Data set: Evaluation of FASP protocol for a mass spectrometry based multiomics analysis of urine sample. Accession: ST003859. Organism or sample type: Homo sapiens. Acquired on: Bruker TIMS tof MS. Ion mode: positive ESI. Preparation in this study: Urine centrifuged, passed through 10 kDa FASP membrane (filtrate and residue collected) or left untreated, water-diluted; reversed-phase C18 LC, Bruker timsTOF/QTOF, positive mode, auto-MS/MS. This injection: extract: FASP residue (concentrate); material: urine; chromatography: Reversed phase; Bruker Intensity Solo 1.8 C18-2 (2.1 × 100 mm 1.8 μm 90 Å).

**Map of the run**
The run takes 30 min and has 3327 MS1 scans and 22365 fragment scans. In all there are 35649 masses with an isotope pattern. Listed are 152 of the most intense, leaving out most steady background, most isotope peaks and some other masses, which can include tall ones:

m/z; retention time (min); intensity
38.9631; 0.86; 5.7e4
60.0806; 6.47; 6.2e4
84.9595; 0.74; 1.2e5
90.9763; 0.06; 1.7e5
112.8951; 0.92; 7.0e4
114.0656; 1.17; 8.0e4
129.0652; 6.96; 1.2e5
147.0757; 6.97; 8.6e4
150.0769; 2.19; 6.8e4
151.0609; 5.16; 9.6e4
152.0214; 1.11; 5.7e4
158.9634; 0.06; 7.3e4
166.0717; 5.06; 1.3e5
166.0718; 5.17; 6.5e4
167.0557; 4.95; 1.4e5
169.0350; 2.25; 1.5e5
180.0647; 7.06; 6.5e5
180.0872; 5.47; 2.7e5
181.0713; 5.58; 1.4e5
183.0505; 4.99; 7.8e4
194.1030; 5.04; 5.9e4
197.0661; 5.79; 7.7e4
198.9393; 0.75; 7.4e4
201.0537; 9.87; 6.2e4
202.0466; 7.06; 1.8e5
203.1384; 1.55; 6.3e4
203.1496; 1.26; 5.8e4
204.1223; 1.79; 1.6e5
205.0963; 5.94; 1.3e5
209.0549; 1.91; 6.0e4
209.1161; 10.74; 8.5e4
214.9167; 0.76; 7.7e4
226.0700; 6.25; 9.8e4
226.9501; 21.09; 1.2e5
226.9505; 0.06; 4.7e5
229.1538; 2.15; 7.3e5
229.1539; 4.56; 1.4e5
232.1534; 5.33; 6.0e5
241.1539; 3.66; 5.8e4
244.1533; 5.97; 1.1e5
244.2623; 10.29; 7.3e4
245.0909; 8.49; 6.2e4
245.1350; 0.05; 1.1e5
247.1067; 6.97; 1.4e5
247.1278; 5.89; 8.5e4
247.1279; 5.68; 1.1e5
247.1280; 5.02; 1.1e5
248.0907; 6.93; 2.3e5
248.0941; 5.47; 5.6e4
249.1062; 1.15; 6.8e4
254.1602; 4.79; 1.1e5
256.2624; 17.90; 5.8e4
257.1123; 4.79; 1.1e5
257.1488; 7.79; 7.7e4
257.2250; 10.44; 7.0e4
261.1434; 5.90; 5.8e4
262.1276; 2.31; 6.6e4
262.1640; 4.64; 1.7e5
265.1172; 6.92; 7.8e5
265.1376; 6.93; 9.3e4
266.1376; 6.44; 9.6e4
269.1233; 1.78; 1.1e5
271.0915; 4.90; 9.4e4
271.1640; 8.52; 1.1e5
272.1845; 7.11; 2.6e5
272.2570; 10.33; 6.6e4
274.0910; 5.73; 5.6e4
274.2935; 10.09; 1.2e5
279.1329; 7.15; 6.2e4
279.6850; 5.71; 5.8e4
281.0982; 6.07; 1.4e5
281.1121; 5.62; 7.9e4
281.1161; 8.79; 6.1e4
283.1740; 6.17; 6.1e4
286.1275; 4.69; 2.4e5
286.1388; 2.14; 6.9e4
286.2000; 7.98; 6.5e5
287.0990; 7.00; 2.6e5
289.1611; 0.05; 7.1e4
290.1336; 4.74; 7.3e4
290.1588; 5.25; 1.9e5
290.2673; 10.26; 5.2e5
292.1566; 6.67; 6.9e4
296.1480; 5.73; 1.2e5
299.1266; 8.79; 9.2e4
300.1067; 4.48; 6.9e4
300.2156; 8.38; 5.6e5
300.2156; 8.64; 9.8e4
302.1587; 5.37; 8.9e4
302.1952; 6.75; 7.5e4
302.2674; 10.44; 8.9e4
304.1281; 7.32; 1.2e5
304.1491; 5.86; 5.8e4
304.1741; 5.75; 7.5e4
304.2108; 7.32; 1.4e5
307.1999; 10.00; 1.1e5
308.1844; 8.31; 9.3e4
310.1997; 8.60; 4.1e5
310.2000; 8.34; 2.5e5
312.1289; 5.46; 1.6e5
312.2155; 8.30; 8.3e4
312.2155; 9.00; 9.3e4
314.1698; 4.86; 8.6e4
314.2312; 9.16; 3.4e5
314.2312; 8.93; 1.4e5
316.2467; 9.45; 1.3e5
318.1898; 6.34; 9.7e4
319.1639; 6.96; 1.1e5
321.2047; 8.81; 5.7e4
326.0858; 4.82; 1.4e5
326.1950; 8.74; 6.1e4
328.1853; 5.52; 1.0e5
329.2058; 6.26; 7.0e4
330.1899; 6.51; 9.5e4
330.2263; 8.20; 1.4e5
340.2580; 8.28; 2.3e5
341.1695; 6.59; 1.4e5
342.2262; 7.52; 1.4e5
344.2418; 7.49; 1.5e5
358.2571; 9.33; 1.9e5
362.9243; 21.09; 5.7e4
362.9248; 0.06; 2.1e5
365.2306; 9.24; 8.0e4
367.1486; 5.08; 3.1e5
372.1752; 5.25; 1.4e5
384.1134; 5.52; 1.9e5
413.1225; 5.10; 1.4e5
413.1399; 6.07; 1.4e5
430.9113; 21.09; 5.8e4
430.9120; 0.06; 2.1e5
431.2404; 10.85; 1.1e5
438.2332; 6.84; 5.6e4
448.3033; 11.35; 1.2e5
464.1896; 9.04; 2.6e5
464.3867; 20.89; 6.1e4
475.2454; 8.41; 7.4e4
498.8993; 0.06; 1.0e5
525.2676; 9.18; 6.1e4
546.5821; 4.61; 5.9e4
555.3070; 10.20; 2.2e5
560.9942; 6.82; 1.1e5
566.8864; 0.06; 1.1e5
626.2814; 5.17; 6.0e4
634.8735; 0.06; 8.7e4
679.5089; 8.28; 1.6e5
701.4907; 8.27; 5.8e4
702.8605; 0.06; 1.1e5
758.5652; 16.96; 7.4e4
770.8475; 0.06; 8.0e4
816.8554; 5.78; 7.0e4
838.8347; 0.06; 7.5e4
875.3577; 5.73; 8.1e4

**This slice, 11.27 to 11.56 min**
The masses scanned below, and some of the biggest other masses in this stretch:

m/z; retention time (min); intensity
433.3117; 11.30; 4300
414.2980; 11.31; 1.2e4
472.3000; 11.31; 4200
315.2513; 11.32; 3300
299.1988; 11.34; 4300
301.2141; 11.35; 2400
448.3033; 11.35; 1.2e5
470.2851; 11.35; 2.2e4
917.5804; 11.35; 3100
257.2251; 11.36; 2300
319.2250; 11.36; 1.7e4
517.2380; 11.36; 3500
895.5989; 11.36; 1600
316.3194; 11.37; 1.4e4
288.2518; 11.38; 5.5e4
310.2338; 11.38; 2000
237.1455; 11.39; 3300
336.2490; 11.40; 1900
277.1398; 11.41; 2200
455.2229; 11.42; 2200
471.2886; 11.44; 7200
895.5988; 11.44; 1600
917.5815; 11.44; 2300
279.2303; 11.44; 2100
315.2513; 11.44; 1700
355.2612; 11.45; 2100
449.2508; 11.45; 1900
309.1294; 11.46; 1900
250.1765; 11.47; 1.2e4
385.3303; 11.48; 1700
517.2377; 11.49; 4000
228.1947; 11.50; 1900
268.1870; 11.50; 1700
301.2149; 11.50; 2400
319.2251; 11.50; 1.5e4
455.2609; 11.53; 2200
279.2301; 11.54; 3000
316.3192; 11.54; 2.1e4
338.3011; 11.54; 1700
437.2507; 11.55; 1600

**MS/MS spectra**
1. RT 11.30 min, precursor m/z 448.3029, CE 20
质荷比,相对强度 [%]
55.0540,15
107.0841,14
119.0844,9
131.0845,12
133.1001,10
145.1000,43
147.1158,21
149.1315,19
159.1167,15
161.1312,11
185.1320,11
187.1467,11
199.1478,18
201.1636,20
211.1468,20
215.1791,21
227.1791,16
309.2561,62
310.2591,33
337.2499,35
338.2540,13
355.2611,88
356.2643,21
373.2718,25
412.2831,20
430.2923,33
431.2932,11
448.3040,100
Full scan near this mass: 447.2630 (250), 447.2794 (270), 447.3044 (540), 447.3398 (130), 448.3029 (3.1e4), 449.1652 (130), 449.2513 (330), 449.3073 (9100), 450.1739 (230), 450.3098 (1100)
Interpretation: C26H42NO5+; most likely C26H41NO5 as [M+H]+. No structure assigned. Likely class: Steroids and steroid derivatives.
Ranked candidates for C26H41NO5 [M+H]+: 12% CC(CCC(=O)NCC(=O)O)C1CCC2C3CCC4CC(O)CCC4(C)C3CC(=O)C12C (in silico); 88% not listed
Peak assignments: 55.0540 C4H7+; 107.0841 C8H11+; 119.0844 C9H11+; 131.0845 C10H11+; 133.1001 C10H13+; 145.1000 C11H13+; 147.1158 C11H15+; 149.1315 C11H17+; 159.1167 C12H15+; 161.1312 C12H17+; 185.1320 C14H17+; 187.1467 C14H19+; 199.1478 C15H19+; 201.1636 C15H21+; 211.1468 C16H19+; 215.1791 C16H23+; 227.1791 C17H23+; 309.2561 C23H33+ loss of C3H9NO5; 355.2611 C24H35O2+ loss of C2H7NO3; 373.2718 C24H37O3+ loss of C2H5NO2; 412.2831 C26H38NO3+ loss of 2 H2O; 430.2923 C26H40NO4+ loss of H2O; 448.3040 C26H42NO5+ (precursor)

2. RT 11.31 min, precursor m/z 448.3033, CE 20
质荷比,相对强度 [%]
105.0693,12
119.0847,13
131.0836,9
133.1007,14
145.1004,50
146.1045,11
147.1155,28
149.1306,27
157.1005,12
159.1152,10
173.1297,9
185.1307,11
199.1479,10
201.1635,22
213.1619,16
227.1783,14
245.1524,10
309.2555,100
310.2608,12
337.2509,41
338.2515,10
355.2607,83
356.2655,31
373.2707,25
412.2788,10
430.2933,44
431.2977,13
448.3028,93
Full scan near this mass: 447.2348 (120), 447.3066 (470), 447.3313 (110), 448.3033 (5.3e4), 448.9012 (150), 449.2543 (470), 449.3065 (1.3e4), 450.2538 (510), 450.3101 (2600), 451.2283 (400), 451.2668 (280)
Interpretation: Composition C26H42NO5+; not identified further. Likely class: Steroids and steroid derivatives.
Peak assignments: 105.0693 C8H9+; 119.0847 C9H11+; 133.1007 C10H13+; 145.1004 C11H13+; 147.1155 C11H15+; 157.1005 C12H13+; 199.1479 C15H19+; 201.1635 C15H21+; 227.1783 C17H23+; 245.1524 C16H21O2+; 309.2555 C23H33+ loss of C3H9NO5; 337.2509 C24H33O+; 355.2607 C24H35O2+ loss of C2H7NO3; 430.2933 C26H40NO4+ loss of H2O; 448.3028 C26H42NO5+ (precursor)

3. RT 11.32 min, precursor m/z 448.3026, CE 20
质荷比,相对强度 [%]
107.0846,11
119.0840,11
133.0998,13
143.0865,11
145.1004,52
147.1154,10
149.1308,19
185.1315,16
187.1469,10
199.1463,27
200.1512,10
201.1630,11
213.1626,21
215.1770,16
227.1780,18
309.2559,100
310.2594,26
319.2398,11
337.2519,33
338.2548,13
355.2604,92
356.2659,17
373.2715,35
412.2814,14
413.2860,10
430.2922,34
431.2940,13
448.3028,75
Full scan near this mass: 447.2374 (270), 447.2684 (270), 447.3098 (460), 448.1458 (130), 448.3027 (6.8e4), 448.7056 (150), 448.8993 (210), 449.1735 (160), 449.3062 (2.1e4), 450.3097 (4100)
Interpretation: Composition C26H42NO5+; not identified further.
Peak assignments: 107.0846 C8H11+; 133.0998 C10H13+; 145.1004 C11H13+; 147.1154 C11H15+; 185.1315 C14H17+; 187.1469 C14H19+; 201.1630 C15H21+; 213.1626 C16H21+; 227.1780 C17H23+; 309.2559 C23H33+ loss of C3H9NO5; 319.2398 C24H31+; 337.2519 C24H33O+; 355.2604 C24H35O2+ loss of C2H7NO3; 373.2715 C24H37O3+ loss of C2H5NO2; 412.2814 C26H38NO3+ loss of 2 H2O; 430.2922 C26H40NO4+ loss of H2O; 448.3028 C26H42NO5+ (precursor)

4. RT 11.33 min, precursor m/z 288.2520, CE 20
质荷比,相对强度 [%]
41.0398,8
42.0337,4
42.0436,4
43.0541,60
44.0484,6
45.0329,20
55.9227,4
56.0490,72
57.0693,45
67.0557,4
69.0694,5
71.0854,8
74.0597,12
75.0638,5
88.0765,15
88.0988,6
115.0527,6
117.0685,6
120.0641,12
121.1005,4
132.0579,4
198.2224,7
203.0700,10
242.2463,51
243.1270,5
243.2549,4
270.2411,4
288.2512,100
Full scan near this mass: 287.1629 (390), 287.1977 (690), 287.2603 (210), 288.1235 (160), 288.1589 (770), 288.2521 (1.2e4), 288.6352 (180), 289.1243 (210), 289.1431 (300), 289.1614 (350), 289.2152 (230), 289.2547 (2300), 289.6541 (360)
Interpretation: C16H34NO3+; most likely C16H33NO3 as [M+H]+. No structure assigned. Likely class: Carboxylic acids and derivatives.
Ranked candidates for C16H33NO3 [M+H]+: 48% 2-[dodecyl(2-hydroxyethyl)amino]acetic acid, CCCCCCCCCCCCN(CCO)CC(=O)O; 52% not listed
Peak assignments: 42.0337 C2H4N+; 43.0541 C3H7+; 44.0484 C2H6N+; 45.0329 C2H5O+; 56.0490 C3H6N+; 57.0693 C4H9+; 69.0694 C5H9+; 71.0854 C5H11+; 74.0597 C3H8NO+; 117.0685 C9H9+; 120.0641 C4H10NO3+ loss of C12H24; 121.1005 C9H13+; 242.2463 C15H32NO+ loss of CH2O2; 270.2411 C16H32NO2+ loss of H2O; 288.2512 C16H34NO3+ (precursor)

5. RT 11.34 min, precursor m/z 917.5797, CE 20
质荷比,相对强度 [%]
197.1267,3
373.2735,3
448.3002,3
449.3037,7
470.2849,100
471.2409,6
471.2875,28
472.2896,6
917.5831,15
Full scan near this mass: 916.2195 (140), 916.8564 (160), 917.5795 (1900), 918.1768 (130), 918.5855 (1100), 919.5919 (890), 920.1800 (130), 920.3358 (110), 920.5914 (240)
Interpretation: Elutes with scan 1, and together they fit one molecule, C26H41NO5, as [M+H]+ there and [2M+Na]+ here. The ion is then C52H82N2NaO10+.
Peak assignments: 449.3037 C30H41O3+; 470.2849 C26H41NNaO5+; 471.2409 C33H31N2O+; 917.5831 C52H82N2NaO10+ (precursor)

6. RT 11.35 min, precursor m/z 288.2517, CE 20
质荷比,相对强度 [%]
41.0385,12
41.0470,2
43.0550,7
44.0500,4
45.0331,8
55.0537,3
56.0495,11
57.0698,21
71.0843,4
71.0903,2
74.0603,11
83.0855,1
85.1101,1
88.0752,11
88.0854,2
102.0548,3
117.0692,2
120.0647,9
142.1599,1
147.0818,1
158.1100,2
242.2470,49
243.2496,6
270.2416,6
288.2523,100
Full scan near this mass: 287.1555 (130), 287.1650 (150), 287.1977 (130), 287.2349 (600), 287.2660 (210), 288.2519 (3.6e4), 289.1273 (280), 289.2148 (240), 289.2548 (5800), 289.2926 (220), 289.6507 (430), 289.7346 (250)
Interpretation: Composition C16H34NO3+; not identified further. Likely class: Carboxylic acids and derivatives.
Peak assignments: 41.0385 C3H5+; 43.0550 C3H7+; 44.0500 C2H6N+; 45.0331 C2H5O+; 55.0537 C4H7+; 56.0495 C3H6N+; 57.0698 C4H9+; 71.0843 C5H11+; 74.0603 C3H8NO+; 88.0752 C4H10NO+; 102.0548 C4H8NO2+ loss of C12H26O; 120.0647 C4H10NO3+ loss of C12H24; 242.2470 C15H32NO+ loss of CH2O2; 270.2416 C16H32NO2+ loss of H2O; 288.2523 C16H34NO3+ (precursor)

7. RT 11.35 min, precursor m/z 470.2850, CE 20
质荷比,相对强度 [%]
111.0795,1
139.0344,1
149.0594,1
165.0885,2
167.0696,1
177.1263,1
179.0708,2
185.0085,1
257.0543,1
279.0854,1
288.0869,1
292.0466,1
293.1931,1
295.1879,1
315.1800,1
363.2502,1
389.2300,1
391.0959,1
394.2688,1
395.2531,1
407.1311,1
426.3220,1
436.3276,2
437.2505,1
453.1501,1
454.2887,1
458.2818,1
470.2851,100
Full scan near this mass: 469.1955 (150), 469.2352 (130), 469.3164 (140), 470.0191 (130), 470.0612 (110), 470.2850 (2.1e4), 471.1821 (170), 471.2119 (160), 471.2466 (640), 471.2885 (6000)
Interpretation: Elutes with scan 1, and together they fit one molecule, C26H41NO5, as [M+H]+ there and [M+Na]+ here. The ion is then C26H41NNaO5+.
Peak assignments: 111.0795 C7H11O+; 149.0594 C9H9O2+; 165.0885 C8H14NaO2+; 167.0696 C9H11O3+; 177.1263 C12H17O+; 179.0708 C11H10NNa+•; 295.1879 C15H28NaO4+ loss of C11H13NO; 315.1800 C17H26NNaO3+•; 389.2300 C23H33O5+ loss of C3H8NNa; 394.2688 C24H37NNaO2+ loss of C2H4O3; 395.2531 C24H36NaO3+ loss of C2H5NO2; 470.2851 C26H41NNaO5+ (precursor)

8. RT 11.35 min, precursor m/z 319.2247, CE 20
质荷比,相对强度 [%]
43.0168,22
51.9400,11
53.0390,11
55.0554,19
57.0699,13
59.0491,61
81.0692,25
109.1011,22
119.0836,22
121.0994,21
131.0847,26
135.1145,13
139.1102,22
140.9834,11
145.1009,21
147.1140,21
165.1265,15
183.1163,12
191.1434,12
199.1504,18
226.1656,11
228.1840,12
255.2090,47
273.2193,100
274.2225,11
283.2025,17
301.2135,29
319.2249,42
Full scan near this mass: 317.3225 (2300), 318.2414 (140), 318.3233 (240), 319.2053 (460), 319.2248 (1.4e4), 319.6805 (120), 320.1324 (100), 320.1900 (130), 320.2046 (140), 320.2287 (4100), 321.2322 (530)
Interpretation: Composition C20H31O3+; not identified further.
Ranked candidates for C20H30O3 [M+H]+: 22% Steviol, C=C1CC23CCC4C(C)(C(=O)O)CCCC4(C)C2CCC1(O)C3; 78% not listed
Peak assignments: 43.0168 C2H3O+; 53.0390 C4H5+; 57.0699 C4H9+; 59.0491 C3H7O+; 81.0692 C6H9+; 109.1011 C8H13+; 131.0847 C10H11+ loss of C10H20O3; 139.1102 C9H15O+ loss of C11H16O2; 145.1009 C11H13+ loss of C9H18O3; 165.1265 C11H17O+ loss of C9H14O2; 255.2090 C19H27+ loss of CH2O2 + H2O; 273.2193 C19H29O+ loss of CH2O2; 319.2249 C20H31O3+ (precursor)

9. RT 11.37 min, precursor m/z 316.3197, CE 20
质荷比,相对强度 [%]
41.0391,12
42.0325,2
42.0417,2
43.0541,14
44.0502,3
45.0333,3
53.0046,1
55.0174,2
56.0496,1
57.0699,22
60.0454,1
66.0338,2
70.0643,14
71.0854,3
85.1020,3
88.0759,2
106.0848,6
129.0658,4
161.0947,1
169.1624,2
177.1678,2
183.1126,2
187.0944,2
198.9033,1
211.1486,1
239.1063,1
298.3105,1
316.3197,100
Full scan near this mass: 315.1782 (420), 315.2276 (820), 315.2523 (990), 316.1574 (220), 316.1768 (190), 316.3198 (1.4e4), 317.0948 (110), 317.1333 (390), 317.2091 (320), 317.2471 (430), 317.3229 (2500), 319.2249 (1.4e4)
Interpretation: C19H42NO2+; most likely C19H41NO2 as [M+H]+. No structure assigned. Likely class: Organonitrogen compounds.
Ranked candidates for C19H41NO2 [M+H]+: 44% 2-[2-hydroxyethyl(pentadecyl)amino]ethanol, CCCCCCCCCCCCCCCN(CCO)CCO; 4% 2-[2-hydroxyethyl(13-methyltetradecyl)amino]ethanol, CC(C)CCCCCCCCCCCCN(CCO)CCO; 52% not listed
Peak assignments: 41.0391 C3H5+; 43.0541 C3H7+; 44.0502 C2H6N+; 45.0333 C2H5O+; 55.0174 C3H3O+; 56.0496 C3H6N+; 57.0699 C4H9+; 70.0643 C4H8N+; 71.0854 C5H11+; 88.0759 C4H10NO+; 298.3105 C19H40NO+ loss of H2O; 316.3197 C19H42NO2+ (precursor)

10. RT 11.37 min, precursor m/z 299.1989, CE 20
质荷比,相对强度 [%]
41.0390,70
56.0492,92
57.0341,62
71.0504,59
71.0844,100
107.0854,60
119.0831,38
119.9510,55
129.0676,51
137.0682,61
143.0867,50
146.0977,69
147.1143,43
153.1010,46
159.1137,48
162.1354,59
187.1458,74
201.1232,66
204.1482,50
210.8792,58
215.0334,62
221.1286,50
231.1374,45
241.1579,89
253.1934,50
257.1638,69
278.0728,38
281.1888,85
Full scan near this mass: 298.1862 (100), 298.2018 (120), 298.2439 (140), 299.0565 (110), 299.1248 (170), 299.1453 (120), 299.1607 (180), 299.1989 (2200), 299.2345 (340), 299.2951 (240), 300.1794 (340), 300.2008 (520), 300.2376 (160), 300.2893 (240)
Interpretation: Ion formula probably C20H27O2+. Some main peaks are unassigned, so the spectrum may be mixed.

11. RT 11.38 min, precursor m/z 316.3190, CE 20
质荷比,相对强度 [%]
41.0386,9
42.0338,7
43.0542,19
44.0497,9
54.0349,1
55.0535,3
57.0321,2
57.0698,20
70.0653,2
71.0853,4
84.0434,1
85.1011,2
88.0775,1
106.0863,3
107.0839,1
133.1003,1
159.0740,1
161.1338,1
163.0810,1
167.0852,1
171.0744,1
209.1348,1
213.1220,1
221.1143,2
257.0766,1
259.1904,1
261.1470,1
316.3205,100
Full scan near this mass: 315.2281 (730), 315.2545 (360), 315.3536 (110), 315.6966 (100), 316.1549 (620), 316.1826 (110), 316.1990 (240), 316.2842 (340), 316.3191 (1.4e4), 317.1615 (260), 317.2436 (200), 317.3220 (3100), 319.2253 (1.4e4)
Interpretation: C19H42NO2+; most likely C19H41NO2 as [M+H]+. No structure assigned. Likely class: Organonitrogen compounds.
Ranked candidates for C19H41NO2 [M+H]+: 44% 2-[2-hydroxyethyl(pentadecyl)amino]ethanol, CCCCCCCCCCCCCCCN(CCO)CCO; 4% 2-[2-hydroxyethyl(13-methyltetradecyl)amino]ethanol, CC(C)CCCCCCCCCCCCN(CCO)CCO; 52% not listed
Peak assignments: 41.0386 C3H5+; 42.0338 C2H4N+; 43.0542 C3H7+; 44.0497 C2H6N+; 55.0535 C4H7+; 57.0698 C4H9+; 70.0653 C4H8N+; 71.0853 C5H11+; 85.1011 C6H13+; 106.0863 C4H12NO2+; 316.3205 C19H42NO2+ (precursor)

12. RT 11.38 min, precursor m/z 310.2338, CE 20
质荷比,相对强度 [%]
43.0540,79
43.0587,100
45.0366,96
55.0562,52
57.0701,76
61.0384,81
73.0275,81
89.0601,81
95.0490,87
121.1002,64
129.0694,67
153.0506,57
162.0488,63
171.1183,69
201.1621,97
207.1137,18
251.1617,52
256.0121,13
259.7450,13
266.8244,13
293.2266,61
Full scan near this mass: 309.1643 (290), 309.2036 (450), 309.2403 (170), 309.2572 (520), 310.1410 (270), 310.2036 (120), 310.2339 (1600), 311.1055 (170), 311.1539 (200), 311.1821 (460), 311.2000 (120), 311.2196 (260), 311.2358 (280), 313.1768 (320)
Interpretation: Appears at about the same time as scan 4, and the two masses fit one molecule, C16H33NO3, as [M+H]+ there and [M+Na]+ here. Without that clue: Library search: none. Formula: undetermined. Neutral losses: C3H9N to 251.1617. Small ions: 95.0490 C6H7O+, 57.0701 C4H9+, 43.0540 C3H7+.

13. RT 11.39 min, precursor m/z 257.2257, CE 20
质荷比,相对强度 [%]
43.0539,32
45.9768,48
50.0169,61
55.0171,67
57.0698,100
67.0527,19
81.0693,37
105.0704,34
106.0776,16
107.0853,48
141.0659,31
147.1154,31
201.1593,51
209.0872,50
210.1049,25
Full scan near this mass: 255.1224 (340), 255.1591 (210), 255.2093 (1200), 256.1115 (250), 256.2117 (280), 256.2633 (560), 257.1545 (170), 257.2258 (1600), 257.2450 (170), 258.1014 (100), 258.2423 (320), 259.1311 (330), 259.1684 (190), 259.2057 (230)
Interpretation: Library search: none. Formula: undetermined. Small ions: 107.0853 C8H11+, 81.0693 C6H9+, 57.0698 C4H9+, 55.0171 C3H3O+, 43.0539 C3H7+.

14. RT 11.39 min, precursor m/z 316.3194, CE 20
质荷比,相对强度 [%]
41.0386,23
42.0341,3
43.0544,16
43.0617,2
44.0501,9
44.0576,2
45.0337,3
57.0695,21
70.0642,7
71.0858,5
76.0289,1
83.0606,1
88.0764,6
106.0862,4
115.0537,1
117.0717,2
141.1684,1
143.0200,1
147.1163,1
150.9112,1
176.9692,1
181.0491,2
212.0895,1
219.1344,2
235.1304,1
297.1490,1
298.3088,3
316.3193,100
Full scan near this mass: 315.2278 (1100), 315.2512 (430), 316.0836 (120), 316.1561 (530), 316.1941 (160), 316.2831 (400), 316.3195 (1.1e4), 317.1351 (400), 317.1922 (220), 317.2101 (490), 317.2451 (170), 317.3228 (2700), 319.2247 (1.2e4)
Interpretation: C19H42NO2+; most likely C19H41NO2 as [M+H]+. No structure assigned. Likely class: Organonitrogen compounds.
Ranked candidates for C19H41NO2 [M+H]+: 44% 2-[2-hydroxyethyl(pentadecyl)amino]ethanol, CCCCCCCCCCCCCCCN(CCO)CCO; 4% 2-[2-hydroxyethyl(13-methyltetradecyl)amino]ethanol, CC(C)CCCCCCCCCCCCN(CCO)CCO; 52% not listed
Peak assignments: 41.0386 C3H5+; 42.0341 C2H4N+; 43.0544 C3H7+; 44.0501 C2H6N+; 45.0337 C2H5O+; 57.0695 C4H9+; 70.0642 C4H8N+; 71.0858 C5H11+; 106.0862 C4H12NO2+; 298.3088 C19H40NO+ loss of H2O; 316.3193 C19H42NO2+ (precursor)

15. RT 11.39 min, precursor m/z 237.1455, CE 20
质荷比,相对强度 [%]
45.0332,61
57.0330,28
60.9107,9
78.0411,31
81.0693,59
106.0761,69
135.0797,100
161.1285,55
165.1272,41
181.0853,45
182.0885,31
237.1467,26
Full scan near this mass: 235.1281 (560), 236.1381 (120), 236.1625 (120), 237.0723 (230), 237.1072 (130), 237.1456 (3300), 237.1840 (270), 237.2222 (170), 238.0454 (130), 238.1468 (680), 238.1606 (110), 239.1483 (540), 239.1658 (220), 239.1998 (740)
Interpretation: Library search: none. Formula: undetermined. Small ions: 165.1272 C11H17O+, 81.0693 C6H9+, 57.0330 C3H5O+, 45.0332 C2H5O+.

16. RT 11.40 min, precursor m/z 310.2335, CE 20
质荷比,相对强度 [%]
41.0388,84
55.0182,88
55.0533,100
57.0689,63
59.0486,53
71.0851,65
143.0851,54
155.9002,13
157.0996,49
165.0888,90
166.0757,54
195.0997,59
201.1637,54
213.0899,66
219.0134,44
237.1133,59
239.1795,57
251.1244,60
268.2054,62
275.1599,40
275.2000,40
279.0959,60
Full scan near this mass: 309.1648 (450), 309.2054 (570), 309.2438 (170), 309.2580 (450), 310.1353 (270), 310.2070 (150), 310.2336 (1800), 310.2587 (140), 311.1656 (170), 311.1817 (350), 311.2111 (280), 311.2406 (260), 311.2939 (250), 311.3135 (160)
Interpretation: Elutes with scan 4, and the two masses fit one molecule, C16H33NO3, as [M+H]+ there and [M+Na]+ here. That would make the ion C16H33NNaO3+.

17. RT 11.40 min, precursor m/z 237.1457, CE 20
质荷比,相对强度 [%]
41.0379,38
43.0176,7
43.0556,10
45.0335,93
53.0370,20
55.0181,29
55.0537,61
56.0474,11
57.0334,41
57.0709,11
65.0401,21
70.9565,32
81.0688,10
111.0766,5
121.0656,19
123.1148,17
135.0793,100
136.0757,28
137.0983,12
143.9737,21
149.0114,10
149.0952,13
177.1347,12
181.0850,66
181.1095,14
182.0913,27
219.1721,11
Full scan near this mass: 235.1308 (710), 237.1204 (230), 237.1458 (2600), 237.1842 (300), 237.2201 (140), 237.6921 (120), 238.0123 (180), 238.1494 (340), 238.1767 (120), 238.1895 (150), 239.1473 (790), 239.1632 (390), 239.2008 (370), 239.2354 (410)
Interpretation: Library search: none. Formula: undetermined. Small ions: 149.0952 C10H13O+, 57.0334 C3H5O+, 55.0537 C4H7+, 55.0181 C3H3O+, 45.0335 C2H5O+, 43.0176 C2H3O+, 41.0379 C3H5+.

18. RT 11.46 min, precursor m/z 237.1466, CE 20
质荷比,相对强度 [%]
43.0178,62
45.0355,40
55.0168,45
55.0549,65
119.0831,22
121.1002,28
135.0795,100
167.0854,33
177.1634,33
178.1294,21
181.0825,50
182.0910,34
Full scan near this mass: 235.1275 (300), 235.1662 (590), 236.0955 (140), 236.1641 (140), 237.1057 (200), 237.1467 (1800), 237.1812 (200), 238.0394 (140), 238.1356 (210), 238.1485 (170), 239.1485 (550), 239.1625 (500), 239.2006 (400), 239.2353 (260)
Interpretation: Ion formula probably C14H21O3+. The call may need more than this one scan.
Peak assignments: 43.0178 C2H3O+ loss of C12H18O2; 55.0168 C3H3O+ loss of C11H18O2; 55.0549 C4H7+ loss of C10H14O3; 121.1002 C9H13+ loss of C5H8O3; 135.0795 C9H11O+ loss of C5H10O2; 167.0854 C13H11+

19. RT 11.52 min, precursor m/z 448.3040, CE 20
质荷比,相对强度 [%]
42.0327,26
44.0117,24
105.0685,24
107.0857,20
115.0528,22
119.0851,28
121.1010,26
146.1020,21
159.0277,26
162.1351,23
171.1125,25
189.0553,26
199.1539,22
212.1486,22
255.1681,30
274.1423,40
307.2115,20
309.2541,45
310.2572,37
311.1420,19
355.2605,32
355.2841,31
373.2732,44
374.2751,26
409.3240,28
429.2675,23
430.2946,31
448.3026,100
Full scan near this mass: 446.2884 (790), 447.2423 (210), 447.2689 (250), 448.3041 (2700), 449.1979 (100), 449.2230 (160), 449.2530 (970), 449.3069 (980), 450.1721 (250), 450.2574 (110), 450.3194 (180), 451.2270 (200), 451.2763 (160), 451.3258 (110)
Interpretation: Ion formula probably C26H42NO5+.

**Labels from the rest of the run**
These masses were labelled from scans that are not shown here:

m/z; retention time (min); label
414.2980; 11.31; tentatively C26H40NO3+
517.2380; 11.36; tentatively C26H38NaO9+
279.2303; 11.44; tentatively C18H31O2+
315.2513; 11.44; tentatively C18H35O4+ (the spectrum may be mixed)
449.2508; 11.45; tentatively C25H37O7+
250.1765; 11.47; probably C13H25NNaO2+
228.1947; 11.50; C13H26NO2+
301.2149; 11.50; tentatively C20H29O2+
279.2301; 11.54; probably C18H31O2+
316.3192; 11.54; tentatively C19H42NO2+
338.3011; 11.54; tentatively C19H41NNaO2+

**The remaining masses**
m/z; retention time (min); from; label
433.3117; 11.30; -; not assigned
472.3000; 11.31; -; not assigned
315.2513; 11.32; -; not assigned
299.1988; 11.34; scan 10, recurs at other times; tentatively C20H27O2+ (the spectrum may be mixed) (perhaps background, or a peak's tail)
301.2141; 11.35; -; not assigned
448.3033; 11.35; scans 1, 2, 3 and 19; probably C26H41NO5 [M+H]+
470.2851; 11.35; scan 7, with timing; probably [M+Na]+ of the molecule that gives 448.3033 (C26H41NO5)
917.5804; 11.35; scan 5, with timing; probably [2M+Na]+ of the molecule that gives 448.3033 (C26H41NO5)
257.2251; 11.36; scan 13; not assigned
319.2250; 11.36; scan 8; C20H31O3+
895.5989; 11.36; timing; probably [2M+H]+ of the molecule that gives 448.3033 (C26H41NO5)
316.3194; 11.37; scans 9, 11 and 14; probably C19H41NO2 [M+H]+
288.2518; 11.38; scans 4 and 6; probably C16H33NO3 [M+H]+
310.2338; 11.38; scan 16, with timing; probably [M+Na]+ of the molecule that gives 288.2518 (C16H33NO3)
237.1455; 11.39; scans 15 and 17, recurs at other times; not assigned (perhaps background, or a peak's tail)
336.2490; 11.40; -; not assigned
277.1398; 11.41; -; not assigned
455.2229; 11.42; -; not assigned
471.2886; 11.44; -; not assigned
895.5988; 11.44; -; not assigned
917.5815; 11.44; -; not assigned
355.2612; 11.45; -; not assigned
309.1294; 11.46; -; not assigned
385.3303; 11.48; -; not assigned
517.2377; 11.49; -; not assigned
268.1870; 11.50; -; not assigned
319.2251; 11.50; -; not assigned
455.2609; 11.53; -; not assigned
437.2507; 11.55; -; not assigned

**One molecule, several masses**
- At 11.35 min, 4 masses probably come from one molecule, C26H41NO5: 448.3033 [M+H]+, 470.2851 [M+Na]+, 895.5989 [2M+H]+ and 917.5804 [2M+Na]+.
- At 11.38 min, 2 masses probably come from one molecule, C16H33NO3: 288.2518 [M+H]+ and 310.2338 [M+Na]+.